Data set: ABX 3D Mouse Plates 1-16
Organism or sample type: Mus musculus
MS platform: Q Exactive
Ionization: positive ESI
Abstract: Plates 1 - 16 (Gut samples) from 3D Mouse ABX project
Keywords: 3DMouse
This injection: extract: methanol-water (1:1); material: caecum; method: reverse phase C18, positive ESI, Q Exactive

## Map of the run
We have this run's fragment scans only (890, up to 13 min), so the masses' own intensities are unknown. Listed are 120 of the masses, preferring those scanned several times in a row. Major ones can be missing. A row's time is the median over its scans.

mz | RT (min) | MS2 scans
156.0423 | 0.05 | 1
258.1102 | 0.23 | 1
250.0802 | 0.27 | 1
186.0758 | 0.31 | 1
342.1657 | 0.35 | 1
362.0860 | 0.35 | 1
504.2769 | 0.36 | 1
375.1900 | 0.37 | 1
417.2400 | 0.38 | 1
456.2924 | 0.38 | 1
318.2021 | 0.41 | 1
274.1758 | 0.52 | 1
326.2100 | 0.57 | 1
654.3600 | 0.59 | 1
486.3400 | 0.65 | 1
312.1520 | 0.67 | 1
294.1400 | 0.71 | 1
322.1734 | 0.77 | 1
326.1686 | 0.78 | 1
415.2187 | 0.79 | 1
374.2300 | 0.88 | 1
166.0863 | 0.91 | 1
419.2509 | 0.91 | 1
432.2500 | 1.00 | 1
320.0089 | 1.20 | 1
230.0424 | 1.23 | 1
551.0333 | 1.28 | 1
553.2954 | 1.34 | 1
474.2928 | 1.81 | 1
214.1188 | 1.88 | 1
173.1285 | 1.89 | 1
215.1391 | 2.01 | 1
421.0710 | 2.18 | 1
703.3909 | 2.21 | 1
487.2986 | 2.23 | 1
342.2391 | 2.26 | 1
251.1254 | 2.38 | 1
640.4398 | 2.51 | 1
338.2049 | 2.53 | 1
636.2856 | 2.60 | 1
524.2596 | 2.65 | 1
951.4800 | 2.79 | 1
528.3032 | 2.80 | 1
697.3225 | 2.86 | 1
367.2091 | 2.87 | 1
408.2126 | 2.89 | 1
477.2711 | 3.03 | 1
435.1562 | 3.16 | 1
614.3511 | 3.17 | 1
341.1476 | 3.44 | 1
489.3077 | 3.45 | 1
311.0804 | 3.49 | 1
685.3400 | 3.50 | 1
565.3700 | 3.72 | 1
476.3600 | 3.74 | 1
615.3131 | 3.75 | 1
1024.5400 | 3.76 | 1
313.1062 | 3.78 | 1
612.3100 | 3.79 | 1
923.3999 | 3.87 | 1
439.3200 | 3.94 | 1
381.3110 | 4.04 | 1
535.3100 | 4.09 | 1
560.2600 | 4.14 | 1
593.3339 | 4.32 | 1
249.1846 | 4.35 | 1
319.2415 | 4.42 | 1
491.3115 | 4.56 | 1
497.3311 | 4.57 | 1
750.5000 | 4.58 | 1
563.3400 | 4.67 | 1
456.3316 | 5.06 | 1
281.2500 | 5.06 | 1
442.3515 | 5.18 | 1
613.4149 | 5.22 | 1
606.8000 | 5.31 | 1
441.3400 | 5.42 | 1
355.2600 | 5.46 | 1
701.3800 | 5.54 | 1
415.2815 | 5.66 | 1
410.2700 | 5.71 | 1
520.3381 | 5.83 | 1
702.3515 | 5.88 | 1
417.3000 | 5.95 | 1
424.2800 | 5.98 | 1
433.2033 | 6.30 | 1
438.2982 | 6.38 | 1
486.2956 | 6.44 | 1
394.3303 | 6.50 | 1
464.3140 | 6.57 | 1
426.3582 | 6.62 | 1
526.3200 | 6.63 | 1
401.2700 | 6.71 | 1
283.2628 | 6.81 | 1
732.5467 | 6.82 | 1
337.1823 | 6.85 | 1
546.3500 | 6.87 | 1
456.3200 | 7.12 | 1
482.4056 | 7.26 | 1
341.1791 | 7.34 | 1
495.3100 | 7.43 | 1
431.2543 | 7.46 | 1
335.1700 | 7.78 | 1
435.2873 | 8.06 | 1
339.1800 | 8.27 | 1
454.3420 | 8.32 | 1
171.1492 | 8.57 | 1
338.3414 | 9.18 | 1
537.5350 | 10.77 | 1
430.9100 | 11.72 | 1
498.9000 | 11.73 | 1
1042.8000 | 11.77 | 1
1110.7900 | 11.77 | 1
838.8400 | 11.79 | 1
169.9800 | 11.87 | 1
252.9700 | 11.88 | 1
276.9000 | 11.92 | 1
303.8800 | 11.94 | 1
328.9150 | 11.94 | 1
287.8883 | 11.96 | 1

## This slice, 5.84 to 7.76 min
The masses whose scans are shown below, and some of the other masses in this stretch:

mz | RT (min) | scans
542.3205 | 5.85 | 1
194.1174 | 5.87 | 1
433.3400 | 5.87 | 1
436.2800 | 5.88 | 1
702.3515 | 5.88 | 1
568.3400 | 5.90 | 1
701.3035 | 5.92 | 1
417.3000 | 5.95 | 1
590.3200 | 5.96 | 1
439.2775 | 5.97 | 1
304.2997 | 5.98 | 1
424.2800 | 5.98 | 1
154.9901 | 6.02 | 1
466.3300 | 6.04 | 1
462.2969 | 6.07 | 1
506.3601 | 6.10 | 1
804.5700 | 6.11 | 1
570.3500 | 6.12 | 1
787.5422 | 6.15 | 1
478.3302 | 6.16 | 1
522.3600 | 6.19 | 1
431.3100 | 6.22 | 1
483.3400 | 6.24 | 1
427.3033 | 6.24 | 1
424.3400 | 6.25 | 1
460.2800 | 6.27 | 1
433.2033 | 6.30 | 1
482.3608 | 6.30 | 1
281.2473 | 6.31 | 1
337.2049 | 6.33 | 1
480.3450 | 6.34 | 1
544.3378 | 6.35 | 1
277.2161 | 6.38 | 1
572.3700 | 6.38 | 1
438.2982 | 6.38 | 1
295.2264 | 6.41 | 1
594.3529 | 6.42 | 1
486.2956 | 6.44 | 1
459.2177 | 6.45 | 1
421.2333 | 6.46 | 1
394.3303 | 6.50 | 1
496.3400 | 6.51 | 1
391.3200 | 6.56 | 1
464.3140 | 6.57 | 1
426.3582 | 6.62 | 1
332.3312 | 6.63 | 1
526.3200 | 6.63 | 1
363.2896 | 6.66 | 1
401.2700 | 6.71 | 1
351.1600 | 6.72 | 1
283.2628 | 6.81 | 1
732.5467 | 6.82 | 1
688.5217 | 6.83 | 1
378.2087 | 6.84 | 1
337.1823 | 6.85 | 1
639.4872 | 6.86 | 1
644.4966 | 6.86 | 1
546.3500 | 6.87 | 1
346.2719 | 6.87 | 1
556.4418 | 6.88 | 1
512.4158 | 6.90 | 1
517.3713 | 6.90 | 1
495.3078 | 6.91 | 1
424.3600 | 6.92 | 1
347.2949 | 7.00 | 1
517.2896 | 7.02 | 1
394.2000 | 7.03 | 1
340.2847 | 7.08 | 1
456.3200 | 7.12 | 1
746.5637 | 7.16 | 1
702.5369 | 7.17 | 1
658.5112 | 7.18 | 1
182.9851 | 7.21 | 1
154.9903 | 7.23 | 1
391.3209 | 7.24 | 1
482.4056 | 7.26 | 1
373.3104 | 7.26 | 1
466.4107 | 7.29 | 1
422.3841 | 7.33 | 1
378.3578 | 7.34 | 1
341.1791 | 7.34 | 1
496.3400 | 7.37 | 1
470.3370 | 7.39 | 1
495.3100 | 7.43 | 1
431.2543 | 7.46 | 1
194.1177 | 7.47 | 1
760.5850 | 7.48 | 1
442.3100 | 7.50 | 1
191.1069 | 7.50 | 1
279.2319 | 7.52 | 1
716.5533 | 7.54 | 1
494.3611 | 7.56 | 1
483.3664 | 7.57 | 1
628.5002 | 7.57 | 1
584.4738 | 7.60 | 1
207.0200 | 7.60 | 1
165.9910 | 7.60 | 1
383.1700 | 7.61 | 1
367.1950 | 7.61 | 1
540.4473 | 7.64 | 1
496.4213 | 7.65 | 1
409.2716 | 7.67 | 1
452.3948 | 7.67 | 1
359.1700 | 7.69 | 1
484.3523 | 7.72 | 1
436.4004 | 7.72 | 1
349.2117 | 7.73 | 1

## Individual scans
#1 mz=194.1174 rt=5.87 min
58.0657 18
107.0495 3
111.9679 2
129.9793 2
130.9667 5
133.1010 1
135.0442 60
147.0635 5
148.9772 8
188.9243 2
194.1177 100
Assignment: Ion formula C11H16NO2+; adduct and structure open. This scan alone may not settle the call. Estimated probability 0.97.
Candidates for C11H16NO2 [M]+, with the chance of each:
  (4-carboxyphenyl)methyl-trimethylazanium, C[N+](C)(C)Cc1ccc(C(=O)O)cc1 (0.47)
  none of these (0.53)
Assigned peaks:
  58.0657 C3H8N+
  107.0495 C7H7O+ (C4H9NO lost)
  135.0442 C8H7O2+ (C3H9N lost)
  194.1177 precursor

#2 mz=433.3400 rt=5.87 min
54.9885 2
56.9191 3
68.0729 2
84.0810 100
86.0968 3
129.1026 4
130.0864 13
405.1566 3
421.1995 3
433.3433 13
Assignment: Probably FA 20:4 amide of lysine, C26H44N2O3, as [M+H]+. Estimated probability 0.85.
Assigned peaks:
  84.0810 C5H10N+
  130.0864 C6H12NO2+
  433.3433 precursor

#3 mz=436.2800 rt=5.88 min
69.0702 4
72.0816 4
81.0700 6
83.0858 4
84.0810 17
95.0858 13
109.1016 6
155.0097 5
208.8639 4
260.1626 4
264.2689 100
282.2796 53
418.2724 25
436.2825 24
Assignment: Tentatively the lipid LPE O-16:2 (C21H42NO6P, [M+H]+). Estimated probability 0.69.
Assigned peaks:
  69.0702 C5H9+
  81.0700 C6H9+
  83.0858 C6H11+
  84.0810 C5H10N+
  95.0858 C7H11+
  109.1016 C8H13+
  155.0097 C3H8O5P+
  264.2689 C18H34N+
  282.2796 C18H36NO+
  418.2724 C21H41NO5P+ (H2O lost)
  436.2825 precursor

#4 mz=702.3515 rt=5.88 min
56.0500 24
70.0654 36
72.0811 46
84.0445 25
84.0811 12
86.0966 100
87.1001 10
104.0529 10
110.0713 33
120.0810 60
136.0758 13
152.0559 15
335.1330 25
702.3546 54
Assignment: Best ion formula, uncertain: C33H53N5NaO8S+. This scan alone may not settle the call. Estimated probability 0.71.
Assigned peaks:
  56.0500 C3H6N+
  70.0654 C4H8N+
  72.0811 C4H10N+
  84.0445 C4H6NO+
  84.0811 C5H10N+
  86.0966 C5H12N+
  104.0529 C4H10NS+
  110.0713 C5H8N3+
  120.0810 C8H10N+
  136.0758 C8H10NO+
  702.3546 precursor

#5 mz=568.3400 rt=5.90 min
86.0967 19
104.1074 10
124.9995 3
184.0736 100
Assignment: [M+H]+ of LPC 22:6, C30H50NO7P (rule-based lipid annotation). Double-bond position and branching are not determined.
Assigned peaks:
  86.0967 C5H12N+
  104.1074 C5H14NO+
  184.0736 C5H15NO4P+

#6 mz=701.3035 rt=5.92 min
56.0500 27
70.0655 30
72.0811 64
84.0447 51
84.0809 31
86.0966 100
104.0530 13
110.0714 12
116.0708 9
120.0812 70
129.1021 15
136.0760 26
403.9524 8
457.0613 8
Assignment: Fragments with one fitting formula: 136.0760 C8H10NO+, 120.0812 C8H10N+, 116.0708 C5H10NO2+, 110.0714 C5H8N3+, 86.0966 C5H12N+, 84.0809 C5H10N+, 84.0447 C4H6NO+, 72.0811 C4H10N+, 70.0655 C4H8N+, 56.0500 C3H6N+. No formula scored well. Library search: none.

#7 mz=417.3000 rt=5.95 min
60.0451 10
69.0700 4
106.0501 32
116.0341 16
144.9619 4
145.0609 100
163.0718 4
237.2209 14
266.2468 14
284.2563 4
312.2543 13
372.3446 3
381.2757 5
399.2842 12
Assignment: Fragments with one fitting formula: 145.0609 C5H9N2O3+, 116.0341 C4H6NO3+, 106.0501 C3H8NO3+, 60.0451 C2H6NO+. No formula scored well. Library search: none.

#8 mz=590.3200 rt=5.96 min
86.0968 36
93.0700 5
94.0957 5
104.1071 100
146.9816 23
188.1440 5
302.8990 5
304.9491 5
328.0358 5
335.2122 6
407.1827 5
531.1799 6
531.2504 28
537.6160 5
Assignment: Comes out with scan 5, and the two masses fit one molecule, C30H50NO7P, as [M+H]+ there and [M+Na]+ here. Tentatively the lipid LPC 22:6 (C30H50NO7P, [M+Na]+). Estimated probability 0.59.
Assigned peaks:
  86.0968 C5H12N+
  93.0700 C7H9+
  104.1071 C5H14NO+
  146.9816 C2H5NaO4P+
  188.1440 C13H18N+
  531.2504 C27H41NaO7P+ (C3H9N lost)

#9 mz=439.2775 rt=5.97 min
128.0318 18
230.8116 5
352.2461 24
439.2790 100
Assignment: Best ion formula, uncertain: C21H40N2NaO6+. Estimated probability 0.85.
Assigned peaks:
  128.0318 C3H7NNaO3+
  352.2461 C18H35NNaO4+ (C3H5NO2 lost)
  439.2790 precursor

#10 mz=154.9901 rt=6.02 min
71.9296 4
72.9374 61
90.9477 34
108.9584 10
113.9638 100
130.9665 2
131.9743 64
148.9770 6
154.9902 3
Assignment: Reads as inorganic or metal-containing ion. Estimated probability 0.80.

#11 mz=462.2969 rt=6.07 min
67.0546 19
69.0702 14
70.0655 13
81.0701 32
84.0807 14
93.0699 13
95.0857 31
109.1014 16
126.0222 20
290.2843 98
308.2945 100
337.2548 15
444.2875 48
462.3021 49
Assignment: Probably LPE O-18:3, C23H44NO6P, as [M+H]+. Estimated probability 0.84.
Assigned peaks:
  67.0546 C5H7+
  69.0702 C5H9+
  70.0655 C4H8N+
  81.0701 C6H9+
  84.0807 C5H10N+
  93.0699 C7H9+
  95.0857 C7H11+
  109.1014 C8H13+
  290.2843 C20H36N+
  308.2945 C20H38NO+
  444.2875 C23H43NO5P+ (H2O lost)
  462.3021 precursor

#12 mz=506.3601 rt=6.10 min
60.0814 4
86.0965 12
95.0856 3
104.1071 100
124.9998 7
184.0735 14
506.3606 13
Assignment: Probably LPC O-18:2, C26H52NO6P, as [M+H]+. Estimated probability 0.78.
Assigned peaks:
  60.0814 C3H10N+
  86.0965 C5H12N+
  104.1071 C5H14NO+
  124.9998 C2H6O4P+
  184.0735 C5H15NO4P+
  506.3606 precursor

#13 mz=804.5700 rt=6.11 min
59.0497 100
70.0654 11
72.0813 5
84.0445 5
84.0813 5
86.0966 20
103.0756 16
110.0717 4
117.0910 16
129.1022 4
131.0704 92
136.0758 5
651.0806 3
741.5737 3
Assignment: Best ion formula, uncertain: C39H82NO15+. Estimated probability 0.69.
Assigned peaks:
  59.0497 C3H7O+
  103.0756 C5H11O2+
  117.0910 C6H13O2+
  131.0704 C6H11O3+

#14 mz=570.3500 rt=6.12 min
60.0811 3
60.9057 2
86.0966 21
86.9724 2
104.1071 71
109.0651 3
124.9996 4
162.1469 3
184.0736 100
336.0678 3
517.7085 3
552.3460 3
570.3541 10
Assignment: Fragments with one fitting formula: 104.1071 C5H14NO+, 86.0966 C5H12N+. No formula scored well. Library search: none.

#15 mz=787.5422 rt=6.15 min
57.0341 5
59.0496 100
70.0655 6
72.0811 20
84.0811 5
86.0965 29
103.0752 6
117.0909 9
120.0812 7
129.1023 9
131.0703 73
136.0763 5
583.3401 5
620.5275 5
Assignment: Fragments with one fitting formula: 131.0703 C6H11O3+, 129.1023 C6H13N2O+, 120.0812 C8H10N+, 86.0965 C5H12N+, 72.0811 C4H10N+, 70.0655 C4H8N+, 59.0496 C3H7O+. No formula scored well. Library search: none.

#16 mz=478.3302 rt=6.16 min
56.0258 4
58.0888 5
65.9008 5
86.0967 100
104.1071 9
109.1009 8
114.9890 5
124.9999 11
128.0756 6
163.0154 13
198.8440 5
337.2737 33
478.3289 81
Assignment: Ion formula C24H49NO6P+; adduct and structure open. Estimated probability 0.98.
Assigned peaks:
  86.0967 C5H12N+
  104.1071 C5H14NO+
  109.1009 C8H13+
  124.9999 C2H6O4P+
  163.0154 C5H8O4P+
  337.2737 C21H37O3+
  478.3289 precursor

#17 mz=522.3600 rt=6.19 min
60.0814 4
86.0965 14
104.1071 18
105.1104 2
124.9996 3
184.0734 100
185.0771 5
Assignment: Fragments with one fitting formula: 104.1071 C5H14NO+, 86.0965 C5H12N+. No formula scored well. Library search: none.

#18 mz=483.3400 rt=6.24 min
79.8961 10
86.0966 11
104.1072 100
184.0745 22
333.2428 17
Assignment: Fragments with one fitting formula: 104.1072 C5H14NO+, 86.0966 C5H12N+. No formula scored well. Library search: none.

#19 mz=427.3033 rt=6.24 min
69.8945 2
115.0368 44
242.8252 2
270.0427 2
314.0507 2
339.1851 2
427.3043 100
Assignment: Best ion formula, uncertain: C22H44NaO6+. This scan alone may not settle the call. Estimated probability 0.82.
Assigned peaks:
  115.0368 C3H8NaO3+
  427.3043 precursor

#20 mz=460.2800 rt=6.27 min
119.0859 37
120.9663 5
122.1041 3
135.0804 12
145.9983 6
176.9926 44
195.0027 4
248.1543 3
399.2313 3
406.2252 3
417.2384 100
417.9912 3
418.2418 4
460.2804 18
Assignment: Tentatively the lipid LPE O-16:1 (C21H44NO6P, [M+Na]+). Estimated probability 0.52.
Assigned peaks:
  119.0859 C9H11+
  135.0804 C9H11O+
  145.9983 C2H6NNaO3P+
  176.9926 C3H7NaO5P+
  417.2384 C19H39NaO6P+ (C2H5N lost)
  460.2804 precursor

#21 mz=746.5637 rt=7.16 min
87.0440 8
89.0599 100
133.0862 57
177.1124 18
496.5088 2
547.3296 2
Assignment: Likely formula C37H76O13 ([M+NH4]+, ion C37H80NO13+). Estimated probability 0.89. Class: Organooxygen compounds.
Candidates for C37H76O13 [M+NH4]+, with the chance of each:
  CCCCCCCCCCCCCOCCOCCOCCOCCOCCOCCOCCOCCOCCOCCOCCOCCO (0.46)
  CC(C)CCCCCCCCCCOCCOCCOCCOCCOCCOCCOCCOCCOCCOCCOCCOCCO (0.04)
  none of these (0.50)
Assigned peaks:
  87.0440 C4H7O2+
  89.0599 C4H9O2+
  133.0862 C6H13O3+
  177.1124 C8H17O4+

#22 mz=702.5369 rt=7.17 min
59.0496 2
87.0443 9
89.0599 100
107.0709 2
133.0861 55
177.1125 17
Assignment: Best ion formula, uncertain: C35H76NO12+. Estimated probability 0.58.
Candidates for C35H72O12 [M+NH4]+, with the chance of each:
  CCCCCCCCCCCCCOCCOCCOCCOCCOCCOCCOCCOCCOCCOCCOCCO (0.41)
  none of these (0.59)
Assigned peaks:
  87.0443 C4H7O2+
  89.0599 C4H9O2+
  133.0861 C6H13O3+
  177.1125 C8H17O4+

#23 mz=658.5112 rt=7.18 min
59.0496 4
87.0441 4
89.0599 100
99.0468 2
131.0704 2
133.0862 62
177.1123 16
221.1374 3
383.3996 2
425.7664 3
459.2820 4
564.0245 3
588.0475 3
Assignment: Likely formula C33H68O11 ([M+NH4]+, ion C33H72NO11+). Estimated probability 0.78.
Candidates for C33H68O11 [M+NH4]+, with the chance of each:
  C13-Alcohol-10-ethoxylate, CCCCCCCCCCCCCOCCOCCOCCOCCOCCOCCOCCOCCOCCOCCO (0.23)
  CCCCCCCCCCCC(C)OCCOCCOCCOCCOCCOCCOCCOCCOCCOCCO (0.20)
  CC(C)CCCCCCCCCCOCCOCCOCCOCCOCCOCCOCCOCCOCCOCCO (0.05)
  none of these (0.52)
Assigned peaks:
  59.0496 C3H7O+
  89.0599 C4H9O2+
  133.0862 C6H13O3+
  177.1123 C8H17O4+
  459.2820 C20H43O11+

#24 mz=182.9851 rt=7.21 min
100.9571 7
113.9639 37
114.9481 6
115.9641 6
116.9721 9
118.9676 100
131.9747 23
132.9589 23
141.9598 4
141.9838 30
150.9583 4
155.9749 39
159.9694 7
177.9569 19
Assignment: Reads as inorganic or metal-containing ion. Estimated probability 0.80.

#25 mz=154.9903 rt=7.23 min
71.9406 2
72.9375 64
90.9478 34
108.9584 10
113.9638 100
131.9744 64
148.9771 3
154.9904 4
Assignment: Reads as inorganic or metal-containing ion. Estimated probability 0.80.

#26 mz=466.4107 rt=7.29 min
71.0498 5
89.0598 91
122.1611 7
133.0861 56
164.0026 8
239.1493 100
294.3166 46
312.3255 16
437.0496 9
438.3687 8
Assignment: [M+NH4]+ of C25H52O6; a weak lead is CCCCCCCCCCCCCCCOCCOCCOCCOCCOCCO or something close to it. Estimated probability 0.62.
Assigned peaks:
  71.0498 C4H7O+
  239.1493 C10H23O6+

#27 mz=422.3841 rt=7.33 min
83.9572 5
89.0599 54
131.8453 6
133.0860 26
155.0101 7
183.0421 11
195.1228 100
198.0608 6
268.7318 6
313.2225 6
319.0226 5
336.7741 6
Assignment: [M+NH4]+ of C23H48O5; a weak lead is 2-[2-[2-(2-pentadecoxyethoxy)ethoxy]ethoxy]ethanol, CCCCCCCCCCCCCCCOCCOCCOCCOCCO or something close to it. Estimated probability 0.66.
Assigned peaks:
  195.1228 C8H19O5+

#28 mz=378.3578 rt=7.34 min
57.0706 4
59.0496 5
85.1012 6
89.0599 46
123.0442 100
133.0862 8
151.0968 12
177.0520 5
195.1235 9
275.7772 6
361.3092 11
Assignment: Ion formula C21H48NO4+; adduct and structure open. This scan alone may not settle the call.

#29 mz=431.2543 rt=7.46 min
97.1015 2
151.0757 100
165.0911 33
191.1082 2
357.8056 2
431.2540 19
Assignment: Best ion formula, uncertain: C24H35N2O5+. This scan alone may not settle the call. Estimated probability 0.85.
Assigned peaks:
  151.0757 C9H11O2+
  165.0911 C10H13O2+
  431.2540 precursor

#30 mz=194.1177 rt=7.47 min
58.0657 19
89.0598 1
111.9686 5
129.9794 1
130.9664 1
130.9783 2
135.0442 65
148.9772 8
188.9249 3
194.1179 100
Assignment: [M]+ of C11H16NO2; best candidate, uncertain: (4-carboxyphenyl)methyl-trimethylazanium, C[N+](C)(C)Cc1ccc(C(=O)O)cc1. Estimated probability 0.57.
Candidates for C11H16NO2 [M]+, with the chance of each:
  (4-carboxyphenyl)methyl-trimethylazanium, C[N+](C)(C)Cc1ccc(C(=O)O)cc1 (0.57)
  (3-carboxyphenyl)methyl-trimethylazanium, C[N+](C)(C)Cc1cccc(C(=O)O)c1 (0.06)
  none of these (0.37)
Assigned peaks:
  58.0657 C3H8N+
  135.0442 C8H7O2+ (C3H9N lost)
  194.1179 precursor

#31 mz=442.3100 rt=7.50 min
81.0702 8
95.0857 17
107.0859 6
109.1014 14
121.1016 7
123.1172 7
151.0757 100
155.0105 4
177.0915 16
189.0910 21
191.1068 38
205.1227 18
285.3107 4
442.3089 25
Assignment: Best ion formula, uncertain: C23H44N3O3S+. This ion alone may not settle the call. Estimated probability 0.56.
Assigned peaks:
  81.0702 C6H9+
  95.0857 C7H11+
  107.0859 C8H11+
  109.1014 C8H13+
  121.1016 C9H13+
  123.1172 C9H15+
  151.0757 C9H11O2+
  177.0915 C11H13O2+
  189.0910 C12H13O2+
  191.1068 C12H15O2+
  205.1227 C13H17O2+
  442.3089 precursor

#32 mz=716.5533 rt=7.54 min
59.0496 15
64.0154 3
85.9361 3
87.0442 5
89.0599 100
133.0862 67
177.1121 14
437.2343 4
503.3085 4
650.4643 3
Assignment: Likely formula C36H74O12 ([M+NH4]+, ion C36H78NO12+). Estimated probability 0.75.
Candidates for C36H74O12 [M+NH4]+, with the chance of each:
  CCCCCCCCCCCCCCOCCOCCOCCOCCOCCOCCOCCOCCOCCOCCOCCO (0.46)
  none of these (0.54)
Assigned peaks:
  59.0496 C3H7O+
  87.0442 C4H7O2+
  89.0599 C4H9O2+
  133.0862 C6H13O3+
  177.1121 C8H17O4+

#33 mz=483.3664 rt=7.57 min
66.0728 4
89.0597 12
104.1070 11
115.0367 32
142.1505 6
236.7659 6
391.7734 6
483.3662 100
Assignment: Likely formula C26H52O6 ([M+Na]+, ion C26H52NaO6+). This scan alone may not settle the call. Estimated probability 0.76.
Assigned peaks:
  115.0367 C3H8NaO3+
  483.3662 precursor

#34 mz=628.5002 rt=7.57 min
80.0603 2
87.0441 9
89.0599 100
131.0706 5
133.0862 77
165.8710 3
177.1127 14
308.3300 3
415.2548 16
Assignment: [M+NH4]+ of C32H66O10; a weak lead is CCCCCCCCCCCCCCOCCOCCOCCOCCOCCOCCOCCOCCOCCO or something close to it. Estimated probability 0.66. Class: Organooxygen compounds.
Assigned peaks:
  87.0441 C4H7O2+
  89.0599 C4H9O2+
  131.0706 C6H11O3+
  133.0862 C6H13O3+
  177.1127 C8H17O4+
  415.2548 C18H39O10+

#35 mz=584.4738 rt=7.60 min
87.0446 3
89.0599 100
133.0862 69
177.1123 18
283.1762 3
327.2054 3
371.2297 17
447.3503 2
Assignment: [M+NH4]+ of C30H62O9; a weak lead is CCCCCCCCCCCCCCOCCOCCOCCOCCOCCOCCOCCOCCO or something close to it. Estimated probability 0.60. Class: Organooxygen compounds.
Assigned peaks:
  89.0599 C4H9O2+
  133.0862 C6H13O3+
  177.1123 C8H17O4+
  371.2297 C16H35O9+

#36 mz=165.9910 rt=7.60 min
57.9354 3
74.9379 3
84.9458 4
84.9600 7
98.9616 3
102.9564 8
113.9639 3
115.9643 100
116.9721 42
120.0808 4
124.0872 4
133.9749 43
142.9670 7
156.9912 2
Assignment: Reads as inorganic or metal-containing ion. Estimated probability 0.80.

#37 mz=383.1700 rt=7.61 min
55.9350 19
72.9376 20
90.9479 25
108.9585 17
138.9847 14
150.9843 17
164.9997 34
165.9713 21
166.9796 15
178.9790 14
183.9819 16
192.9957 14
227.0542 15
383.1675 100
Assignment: Reads as iron adduct ion (FeC13H33N3O6+). This scan alone may not settle the call. Estimated probability 0.80.

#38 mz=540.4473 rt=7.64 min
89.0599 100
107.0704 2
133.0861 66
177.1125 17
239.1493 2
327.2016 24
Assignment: [M+NH4]+ of C28H58O8; a weak lead is CCCCCCCCCCCCCCOCCOCCOCCOCCOCCOCCOCCO or something close to it. Estimated probability 0.60.
Assigned peaks:
  327.2016 C14H31O8+

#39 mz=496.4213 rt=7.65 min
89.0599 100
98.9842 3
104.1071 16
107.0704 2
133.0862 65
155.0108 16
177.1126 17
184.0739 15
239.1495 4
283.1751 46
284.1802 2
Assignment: Likely formula C26H54O7 ([M+NH4]+, ion C26H58NO7+). Estimated probability 0.89.
Assigned peaks:
  283.1751 C12H27O7+

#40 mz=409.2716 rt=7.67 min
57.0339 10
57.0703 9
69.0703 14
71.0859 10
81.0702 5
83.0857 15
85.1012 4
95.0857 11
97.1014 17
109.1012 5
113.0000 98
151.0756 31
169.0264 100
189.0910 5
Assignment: Likely formula C20H41O6P ([M+H]+, ion C20H42O6P+). Estimated probability 0.89.
Candidates for C20H41O6P [M+H]+, with the chance of each:
  CCCCCCCCCCCCCCCC1OCC(COP(=O)(O)OC)O1 (in silico) (0.19)
  none of these (0.81)
Assigned peaks:
  57.0339 C3H5O+
  57.0703 C4H9+
  69.0703 C5H9+
  71.0859 C5H11+
  81.0702 C6H9+
  83.0857 C6H11+
  95.0857 C7H11+
  97.1014 C7H13+
  109.1012 C8H13+
  113.0000 CH6O4P+
  151.0756 C9H11O2+
  169.0264 C4H10O5P+
  189.0910 C12H13O2+

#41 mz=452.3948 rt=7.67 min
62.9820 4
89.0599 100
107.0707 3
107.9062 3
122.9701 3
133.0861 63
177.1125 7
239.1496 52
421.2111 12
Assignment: Likely CCCCCCCCCCCCCCOCCOCCOCCOCCOCCO or a close isomer (C24H50O6, [M+NH4]+). Estimated probability 0.74.
Assigned peaks:
  239.1496 C10H23O6+

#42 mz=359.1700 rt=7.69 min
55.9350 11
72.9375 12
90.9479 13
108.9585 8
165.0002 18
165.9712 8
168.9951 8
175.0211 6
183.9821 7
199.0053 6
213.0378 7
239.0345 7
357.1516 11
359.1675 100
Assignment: Reads as iron adduct ion (FeC17H35O2S+). Estimated probability 0.81.

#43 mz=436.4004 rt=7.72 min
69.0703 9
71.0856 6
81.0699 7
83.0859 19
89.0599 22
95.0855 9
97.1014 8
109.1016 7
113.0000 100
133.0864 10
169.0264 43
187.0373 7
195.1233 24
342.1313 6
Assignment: Ion formula C24H54NO5+; adduct and structure open. Some main peaks are unassigned, so the spectrum may be mixed.

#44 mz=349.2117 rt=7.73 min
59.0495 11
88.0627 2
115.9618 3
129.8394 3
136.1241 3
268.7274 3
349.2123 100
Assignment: Best ion formula, uncertain: C19H29N2O4+. Estimated probability 0.62.
Assigned peaks:
  59.0495 C3H7O+
  349.2123 precursor

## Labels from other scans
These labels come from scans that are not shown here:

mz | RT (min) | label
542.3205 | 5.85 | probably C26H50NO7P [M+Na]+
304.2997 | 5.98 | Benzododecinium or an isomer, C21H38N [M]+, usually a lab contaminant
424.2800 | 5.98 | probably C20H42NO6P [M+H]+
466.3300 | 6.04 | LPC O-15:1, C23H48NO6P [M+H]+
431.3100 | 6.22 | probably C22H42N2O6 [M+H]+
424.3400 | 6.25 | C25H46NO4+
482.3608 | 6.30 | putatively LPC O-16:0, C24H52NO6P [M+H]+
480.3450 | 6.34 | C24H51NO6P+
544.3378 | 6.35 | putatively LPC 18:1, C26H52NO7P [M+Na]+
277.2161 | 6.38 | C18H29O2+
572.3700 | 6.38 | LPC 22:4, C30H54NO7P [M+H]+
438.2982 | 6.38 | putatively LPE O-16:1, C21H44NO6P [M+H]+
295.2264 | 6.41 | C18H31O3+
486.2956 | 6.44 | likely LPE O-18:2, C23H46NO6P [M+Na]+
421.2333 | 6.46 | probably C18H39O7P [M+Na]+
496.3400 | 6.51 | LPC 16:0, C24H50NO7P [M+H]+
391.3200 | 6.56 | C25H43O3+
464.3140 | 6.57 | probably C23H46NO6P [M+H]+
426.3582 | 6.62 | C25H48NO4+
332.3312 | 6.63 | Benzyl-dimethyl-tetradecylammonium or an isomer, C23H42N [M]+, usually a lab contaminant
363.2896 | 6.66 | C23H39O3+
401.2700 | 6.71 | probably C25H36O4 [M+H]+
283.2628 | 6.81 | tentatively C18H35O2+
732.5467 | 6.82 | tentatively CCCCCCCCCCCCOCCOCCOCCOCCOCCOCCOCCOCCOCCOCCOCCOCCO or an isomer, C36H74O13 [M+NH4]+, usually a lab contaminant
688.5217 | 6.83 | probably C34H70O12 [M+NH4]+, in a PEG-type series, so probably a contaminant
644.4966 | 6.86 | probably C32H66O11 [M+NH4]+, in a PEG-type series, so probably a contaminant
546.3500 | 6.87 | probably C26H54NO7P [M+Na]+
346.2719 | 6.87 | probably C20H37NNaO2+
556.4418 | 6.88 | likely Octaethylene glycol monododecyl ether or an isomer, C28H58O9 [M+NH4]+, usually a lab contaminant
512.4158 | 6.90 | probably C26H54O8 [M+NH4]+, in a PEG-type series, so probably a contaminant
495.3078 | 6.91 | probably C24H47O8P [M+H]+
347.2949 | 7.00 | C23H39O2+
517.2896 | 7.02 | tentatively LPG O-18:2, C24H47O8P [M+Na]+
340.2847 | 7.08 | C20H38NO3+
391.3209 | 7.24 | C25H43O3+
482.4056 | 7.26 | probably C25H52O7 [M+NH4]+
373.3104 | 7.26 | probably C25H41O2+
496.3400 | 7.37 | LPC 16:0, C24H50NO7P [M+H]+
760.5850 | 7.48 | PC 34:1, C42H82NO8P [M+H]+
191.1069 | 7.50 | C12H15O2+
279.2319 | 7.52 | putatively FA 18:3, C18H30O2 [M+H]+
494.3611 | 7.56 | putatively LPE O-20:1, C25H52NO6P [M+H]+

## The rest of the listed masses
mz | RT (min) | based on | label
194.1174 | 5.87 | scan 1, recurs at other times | probably C11H16NO2+ (perhaps background, or a peak's tail)
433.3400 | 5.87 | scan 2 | likely FA 20:4 amide of lysine, C26H44N2O3 [M+H]+
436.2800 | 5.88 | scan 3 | tentatively LPE O-16:2, C21H42NO6P [M+H]+
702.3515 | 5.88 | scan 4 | tentatively C33H53N5NaO8S+
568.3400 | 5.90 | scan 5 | LPC 22:6, C30H50NO7P [M+H]+
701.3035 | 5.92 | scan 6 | unknown
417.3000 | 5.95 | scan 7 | unknown
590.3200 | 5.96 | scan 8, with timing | probably [M+Na]+ of the molecule that gives 568.3400 (LPC 22:6)
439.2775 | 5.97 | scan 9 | tentatively C21H40N2NaO6+
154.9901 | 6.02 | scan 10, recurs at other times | probably an inorganic or metal-containing ion (perhaps background, or a peak's tail)
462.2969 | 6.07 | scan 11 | likely LPE O-18:3, C23H44NO6P [M+H]+
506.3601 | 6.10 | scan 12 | likely LPC O-18:2, C26H52NO6P [M+H]+
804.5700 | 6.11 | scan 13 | tentatively C39H82NO15+
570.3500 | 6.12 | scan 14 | unknown
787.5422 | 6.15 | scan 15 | unknown
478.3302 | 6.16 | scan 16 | C24H49NO6P+
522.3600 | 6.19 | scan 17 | unknown
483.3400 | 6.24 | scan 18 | unknown
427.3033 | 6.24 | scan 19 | tentatively C22H44NaO6+
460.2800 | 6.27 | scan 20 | tentatively LPE O-16:1, C21H44NO6P [M+Na]+
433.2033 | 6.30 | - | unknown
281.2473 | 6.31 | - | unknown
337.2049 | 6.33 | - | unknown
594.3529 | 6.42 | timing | probably [M+Na]+ of the molecule that gives 572.3700 (LPC 22:4)
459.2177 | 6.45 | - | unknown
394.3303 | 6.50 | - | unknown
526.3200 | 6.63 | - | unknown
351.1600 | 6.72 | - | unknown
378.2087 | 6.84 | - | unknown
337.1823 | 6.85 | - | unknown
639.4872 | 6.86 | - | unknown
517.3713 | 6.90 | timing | probably [M+Na]+ of the molecule that gives 512.4158 (C26H54O8), in a PEG-type series, so probably a contaminant
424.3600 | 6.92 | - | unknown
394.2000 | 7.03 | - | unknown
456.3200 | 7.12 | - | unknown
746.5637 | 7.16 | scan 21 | probably C37H76O13 [M+NH4]+
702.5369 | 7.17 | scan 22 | tentatively C35H76NO12+
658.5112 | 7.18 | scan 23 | probably C33H68O11 [M+NH4]+
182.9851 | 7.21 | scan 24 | probably an inorganic or metal-containing ion
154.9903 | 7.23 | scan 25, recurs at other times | probably an inorganic or metal-containing ion (perhaps background, or a peak's tail)
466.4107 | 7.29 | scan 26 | tentatively CCCCCCCCCCCCCCCOCCOCCOCCOCCOCCO or an isomer, C25H52O6 [M+NH4]+, usually a lab contaminant
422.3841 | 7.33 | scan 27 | tentatively 2-[2-[2-(2-pentadecoxyethoxy)ethoxy]ethoxy]ethanol or an isomer, C23H48O5 [M+NH4]+, usually a lab contaminant
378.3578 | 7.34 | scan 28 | probably C21H48NO4+
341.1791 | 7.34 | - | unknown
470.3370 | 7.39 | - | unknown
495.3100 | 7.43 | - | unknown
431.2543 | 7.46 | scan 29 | tentatively C24H35N2O5+
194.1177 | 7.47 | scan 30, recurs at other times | tentatively (4-carboxyphenyl)methyl-trimethylazanium, C11H16NO2 [M]+, usually a lab contaminant (perhaps background, or a peak's tail)
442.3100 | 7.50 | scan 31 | tentatively C23H44N3O3S+
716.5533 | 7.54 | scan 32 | probably C36H74O12 [M+NH4]+, in a PEG-type series, so probably a contaminant
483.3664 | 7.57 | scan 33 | probably C26H52O6 [M+Na]+
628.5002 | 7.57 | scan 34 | tentatively CCCCCCCCCCCCCCOCCOCCOCCOCCOCCOCCOCCOCCOCCO or an isomer, C32H66O10 [M+NH4]+, usually a lab contaminant
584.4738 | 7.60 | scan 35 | tentatively CCCCCCCCCCCCCCOCCOCCOCCOCCOCCOCCOCCOCCO or an isomer, C30H62O9 [M+NH4]+, usually a lab contaminant
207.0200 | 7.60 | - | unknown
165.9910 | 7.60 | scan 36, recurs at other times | probably an inorganic or metal-containing ion (perhaps background, or a peak's tail)
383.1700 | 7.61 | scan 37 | probably an iron adduct ion
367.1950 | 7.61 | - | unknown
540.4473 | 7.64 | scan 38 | tentatively CCCCCCCCCCCCCCOCCOCCOCCOCCOCCOCCOCCO or an isomer, C28H58O8 [M+NH4]+, usually a lab contaminant
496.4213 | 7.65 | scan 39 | probably C26H54O7 [M+NH4]+, in a PEG-type series, so probably a contaminant
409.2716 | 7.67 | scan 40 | probably C20H41O6P [M+H]+
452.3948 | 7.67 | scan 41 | likely CCCCCCCCCCCCCCOCCOCCOCCOCCOCCO or an isomer, C24H50O6 [M+NH4]+, usually a lab contaminant
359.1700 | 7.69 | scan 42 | probably an iron adduct ion
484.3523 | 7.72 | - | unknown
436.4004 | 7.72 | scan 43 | probably C24H54NO5+ (the spectrum may be mixed)
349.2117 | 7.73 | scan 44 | tentatively C19H29N2O4+

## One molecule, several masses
- At 5.90 min, 2 masses probably come from one molecule, LPC 22:6 (C30H50NO7P): 568.3400 [M+H]+ and 590.3200 [M+Na]+.
- At 6.38 min, 2 masses probably come from one molecule, LPC 22:4 (C30H54NO7P): 572.3700 [M+H]+ and 594.3529 [M+Na]+.
- At 6.90 min, 2 masses probably come from one molecule, C26H54O8, in a PEG-type series, so probably a contaminant: 512.4158 [M+NH4]+ and 517.3713 [M+Na]+.